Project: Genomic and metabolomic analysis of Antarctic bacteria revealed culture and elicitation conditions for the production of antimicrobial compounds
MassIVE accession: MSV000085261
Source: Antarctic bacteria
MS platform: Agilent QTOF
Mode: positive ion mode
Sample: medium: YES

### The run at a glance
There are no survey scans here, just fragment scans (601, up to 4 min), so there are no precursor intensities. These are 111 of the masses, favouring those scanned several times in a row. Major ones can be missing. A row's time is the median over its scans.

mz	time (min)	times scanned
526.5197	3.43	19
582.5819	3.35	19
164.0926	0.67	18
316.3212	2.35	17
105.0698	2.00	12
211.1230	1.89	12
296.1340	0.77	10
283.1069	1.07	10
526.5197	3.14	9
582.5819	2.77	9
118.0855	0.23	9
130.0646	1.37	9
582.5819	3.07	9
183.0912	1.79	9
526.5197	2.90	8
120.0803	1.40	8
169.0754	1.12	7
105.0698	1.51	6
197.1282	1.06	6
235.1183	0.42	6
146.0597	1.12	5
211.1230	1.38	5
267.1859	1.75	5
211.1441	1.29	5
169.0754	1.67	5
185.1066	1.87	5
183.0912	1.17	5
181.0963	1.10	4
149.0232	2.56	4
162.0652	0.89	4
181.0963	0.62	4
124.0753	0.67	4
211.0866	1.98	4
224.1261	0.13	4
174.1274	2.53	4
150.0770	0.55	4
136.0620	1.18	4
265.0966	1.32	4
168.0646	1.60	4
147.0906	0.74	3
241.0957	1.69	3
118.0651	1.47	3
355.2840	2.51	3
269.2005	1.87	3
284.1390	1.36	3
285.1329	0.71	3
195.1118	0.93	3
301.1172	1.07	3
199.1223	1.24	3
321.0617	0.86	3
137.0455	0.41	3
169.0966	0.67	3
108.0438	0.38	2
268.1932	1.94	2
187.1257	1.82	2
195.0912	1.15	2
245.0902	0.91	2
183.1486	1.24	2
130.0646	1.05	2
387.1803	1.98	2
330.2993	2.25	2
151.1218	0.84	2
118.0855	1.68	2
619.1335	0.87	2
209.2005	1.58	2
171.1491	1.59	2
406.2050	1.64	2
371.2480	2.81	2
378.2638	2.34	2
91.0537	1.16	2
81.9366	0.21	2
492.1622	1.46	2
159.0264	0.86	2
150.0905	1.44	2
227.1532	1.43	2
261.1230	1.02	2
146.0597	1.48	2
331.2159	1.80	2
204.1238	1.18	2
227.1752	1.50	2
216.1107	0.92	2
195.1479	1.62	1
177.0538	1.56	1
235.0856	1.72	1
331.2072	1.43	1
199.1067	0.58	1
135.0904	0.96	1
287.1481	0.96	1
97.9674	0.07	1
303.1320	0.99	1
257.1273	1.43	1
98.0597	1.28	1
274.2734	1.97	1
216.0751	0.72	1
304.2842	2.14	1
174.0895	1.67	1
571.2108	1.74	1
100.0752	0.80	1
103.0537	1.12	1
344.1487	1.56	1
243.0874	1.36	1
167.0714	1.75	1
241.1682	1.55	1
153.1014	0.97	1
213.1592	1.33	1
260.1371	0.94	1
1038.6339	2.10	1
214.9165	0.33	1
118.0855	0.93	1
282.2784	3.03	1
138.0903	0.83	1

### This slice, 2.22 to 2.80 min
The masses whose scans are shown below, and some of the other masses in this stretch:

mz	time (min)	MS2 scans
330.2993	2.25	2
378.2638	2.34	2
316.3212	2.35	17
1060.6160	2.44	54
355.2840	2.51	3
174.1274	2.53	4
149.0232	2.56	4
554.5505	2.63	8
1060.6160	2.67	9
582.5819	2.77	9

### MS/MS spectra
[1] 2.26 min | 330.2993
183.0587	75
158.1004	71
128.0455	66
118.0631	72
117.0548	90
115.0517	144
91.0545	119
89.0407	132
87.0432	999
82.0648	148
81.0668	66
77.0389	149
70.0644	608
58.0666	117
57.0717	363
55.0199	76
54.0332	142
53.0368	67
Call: Ion formula C19H40NO3+; adduct and structure open. A better scan would help confirm this. Estimated probability 0.98.
Peaks:
117.0548 = C5H9O3+
91.0545 = C7H7+
87.0432 = C4H7O2+
82.0648 = C5H8N+
77.0389 = C6H5+
70.0644 = C4H8N+
58.0666 = C3H8N+
54.0332 = C3H4N+
53.0368 = C4H5+

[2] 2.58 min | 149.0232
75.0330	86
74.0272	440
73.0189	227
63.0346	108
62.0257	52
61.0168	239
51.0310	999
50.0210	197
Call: Best ion formula, uncertain: C8H5O3+. Much of the strong signal is not assigned to this ion.

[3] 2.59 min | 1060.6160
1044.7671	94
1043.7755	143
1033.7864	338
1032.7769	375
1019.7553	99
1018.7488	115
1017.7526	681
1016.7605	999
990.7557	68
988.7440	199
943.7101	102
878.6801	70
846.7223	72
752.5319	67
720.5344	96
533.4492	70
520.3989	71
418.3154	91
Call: Best ion formula, uncertain: C52H91KN7O13+. This ion alone may not settle the call.

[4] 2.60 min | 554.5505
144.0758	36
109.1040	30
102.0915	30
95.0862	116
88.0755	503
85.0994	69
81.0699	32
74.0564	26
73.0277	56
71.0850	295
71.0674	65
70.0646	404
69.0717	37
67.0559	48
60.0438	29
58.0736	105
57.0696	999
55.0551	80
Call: Best ion formula, uncertain: C35H72NO3+. Estimated probability 0.88.
Peaks:
95.0862 = C7H11+
85.0994 = C6H13+
73.0277 = C3H5O2+
71.0850 = C5H11+
57.0696 = C4H9+
55.0551 = C4H7+

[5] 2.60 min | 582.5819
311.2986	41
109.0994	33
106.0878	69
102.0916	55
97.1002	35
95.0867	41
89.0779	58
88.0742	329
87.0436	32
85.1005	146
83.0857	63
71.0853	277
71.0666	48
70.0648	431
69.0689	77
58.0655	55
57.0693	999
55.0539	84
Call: Candidate ion formulas, none certain: C37H76NO3+, score 0.71. Top candidate: [M+H]+ of C37H75NO3. If C37H76NO3+: assigned product ions: 102.0916 C5H12NO+, 95.0867 C7H11+, 88.0742 C4H10NO+, 85.1005 C6H13+, 83.0857 C6H11+, 71.0853 C5H11+, 70.0648 C4H8N+, 69.0689 C5H9+, 58.0655 C3H8N+, 57.0693 C4H9+, 55.0539 C4H7+.

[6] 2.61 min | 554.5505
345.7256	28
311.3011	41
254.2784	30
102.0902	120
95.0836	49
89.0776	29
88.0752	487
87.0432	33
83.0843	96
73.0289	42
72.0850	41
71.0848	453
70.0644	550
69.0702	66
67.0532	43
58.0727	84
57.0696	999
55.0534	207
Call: Best ion formula, uncertain: C35H72NO3+. Estimated probability 0.88.
Peaks:
95.0836 = C7H11+
83.0843 = C6H11+
73.0289 = C3H5O2+
71.0848 = C5H11+
69.0702 = C5H9+
67.0532 = C5H7+
57.0696 = C4H9+
55.0534 = C4H7+

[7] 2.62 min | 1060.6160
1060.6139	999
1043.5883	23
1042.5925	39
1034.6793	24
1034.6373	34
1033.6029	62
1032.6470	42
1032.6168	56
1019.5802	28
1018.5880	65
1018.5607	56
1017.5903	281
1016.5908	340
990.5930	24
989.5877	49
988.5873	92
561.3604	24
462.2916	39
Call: Losses from the precursor: HCN to 1033.6029, CO to 1032.6168.

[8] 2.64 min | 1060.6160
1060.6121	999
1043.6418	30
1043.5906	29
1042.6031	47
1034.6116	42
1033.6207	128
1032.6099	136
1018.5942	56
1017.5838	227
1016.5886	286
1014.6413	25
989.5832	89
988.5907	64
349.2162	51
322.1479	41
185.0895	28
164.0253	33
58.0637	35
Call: Losses from the precursor: NH3 to 1043.5906, H2O to 1042.6031. By mass alone: 58.0637 C3H8N+.

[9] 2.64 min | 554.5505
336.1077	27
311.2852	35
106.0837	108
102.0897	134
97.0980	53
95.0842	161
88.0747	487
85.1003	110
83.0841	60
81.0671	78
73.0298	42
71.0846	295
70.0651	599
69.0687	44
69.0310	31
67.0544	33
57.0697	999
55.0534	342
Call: Best ion formula, uncertain: C35H72NO3+. Estimated probability 0.88.
Peaks:
95.0842 = C7H11+
85.1003 = C6H13+
83.0841 = C6H11+
73.0298 = C3H5O2+
71.0846 = C5H11+
69.0687 = C5H9+
57.0697 = C4H9+
55.0534 = C4H7+

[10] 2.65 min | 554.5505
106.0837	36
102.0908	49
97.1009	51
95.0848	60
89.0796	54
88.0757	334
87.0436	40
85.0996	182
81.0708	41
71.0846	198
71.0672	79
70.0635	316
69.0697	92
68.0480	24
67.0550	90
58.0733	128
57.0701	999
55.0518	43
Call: Best ion formula, uncertain: C35H72NO3+. Estimated probability 0.88.
Peaks:
97.1009 = C7H13+
95.0848 = C7H11+
87.0436 = C4H7O2+
85.0996 = C6H13+
81.0708 = C6H9+
71.0846 = C5H11+
69.0697 = C5H9+
67.0550 = C5H7+
57.0701 = C4H9+

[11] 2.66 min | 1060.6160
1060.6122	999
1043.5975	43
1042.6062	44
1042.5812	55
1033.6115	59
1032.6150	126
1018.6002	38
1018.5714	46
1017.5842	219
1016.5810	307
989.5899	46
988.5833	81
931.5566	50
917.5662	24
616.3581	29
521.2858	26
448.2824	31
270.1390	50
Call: Losses from the precursor: H2O to 1042.6062, HCN to 1033.6115, CO to 1032.6150, C3H6 to 1018.5714.

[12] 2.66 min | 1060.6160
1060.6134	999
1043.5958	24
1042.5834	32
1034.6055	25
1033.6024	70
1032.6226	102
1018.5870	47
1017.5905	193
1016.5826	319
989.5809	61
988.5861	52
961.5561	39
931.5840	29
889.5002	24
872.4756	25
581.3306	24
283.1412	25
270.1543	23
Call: Losses from the precursor: HCN to 1033.6024, CO to 1032.6226.

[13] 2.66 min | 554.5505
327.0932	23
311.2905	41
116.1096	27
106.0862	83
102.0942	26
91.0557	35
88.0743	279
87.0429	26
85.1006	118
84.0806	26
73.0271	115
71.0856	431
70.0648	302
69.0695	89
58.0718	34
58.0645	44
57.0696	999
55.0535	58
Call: Best ion formula, uncertain: C35H72NO3+. Estimated probability 0.88.
Peaks:
311.2905 = C20H39O2+
85.1006 = C6H13+
73.0271 = C3H5O2+
71.0856 = C5H11+
69.0695 = C5H9+
57.0696 = C4H9+
55.0535 = C4H7+

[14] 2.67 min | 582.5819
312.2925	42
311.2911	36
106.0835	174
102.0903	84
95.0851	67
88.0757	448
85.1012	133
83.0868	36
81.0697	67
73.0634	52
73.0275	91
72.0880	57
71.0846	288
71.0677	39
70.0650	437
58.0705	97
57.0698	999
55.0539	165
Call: Candidate ion formulas, none certain: C37H76NO3+, score 0.67. Top candidate: [M+H]+ of C37H75NO3. If C37H76NO3+: assigned ions: 102.0903 C5H12NO+, 95.0851 C7H11+, 88.0757 C4H10NO+, 85.1012 C6H13+, 81.0697 C6H9+, 73.0634 C4H9O+, 73.0275 C3H5O2+, 71.0846 C5H11+, 70.0650 C4H8N+, 57.0698 C4H9+, 55.0539 C4H7+.

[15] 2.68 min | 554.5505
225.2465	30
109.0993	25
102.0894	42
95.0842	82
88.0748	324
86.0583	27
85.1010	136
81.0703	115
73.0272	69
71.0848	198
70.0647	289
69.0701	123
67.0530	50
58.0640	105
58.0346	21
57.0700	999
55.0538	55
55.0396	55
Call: Best ion formula, uncertain: C35H72NO3+. Estimated probability 0.88.
Peaks:
95.0842 = C7H11+
85.1010 = C6H13+
81.0703 = C6H9+
73.0272 = C3H5O2+
71.0848 = C5H11+
69.0701 = C5H9+
67.0530 = C5H7+
57.0700 = C4H9+
55.0538 = C4H7+

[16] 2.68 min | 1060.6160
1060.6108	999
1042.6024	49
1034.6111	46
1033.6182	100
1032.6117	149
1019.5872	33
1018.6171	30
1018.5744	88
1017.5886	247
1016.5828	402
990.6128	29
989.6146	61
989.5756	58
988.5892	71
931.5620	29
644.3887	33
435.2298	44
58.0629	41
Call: Losses from the precursor: H2O to 1042.6024, C3H6 to 1018.5744.

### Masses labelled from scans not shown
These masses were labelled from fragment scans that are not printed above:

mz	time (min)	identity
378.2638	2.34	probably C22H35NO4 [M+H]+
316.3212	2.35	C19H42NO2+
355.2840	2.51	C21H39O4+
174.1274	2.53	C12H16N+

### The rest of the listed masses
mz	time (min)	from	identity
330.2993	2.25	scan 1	probably C19H40NO3+
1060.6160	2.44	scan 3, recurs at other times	tentatively C52H91KN7O13+ (perhaps background, or a peak's tail)
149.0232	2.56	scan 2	tentatively C8H5O3+ (the spectrum may be mixed)
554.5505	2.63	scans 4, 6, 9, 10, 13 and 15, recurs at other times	tentatively C35H72NO3+ (perhaps background, or a peak's tail)
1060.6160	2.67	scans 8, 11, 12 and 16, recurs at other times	unknown (perhaps background, or a peak's tail)
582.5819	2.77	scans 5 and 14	unknown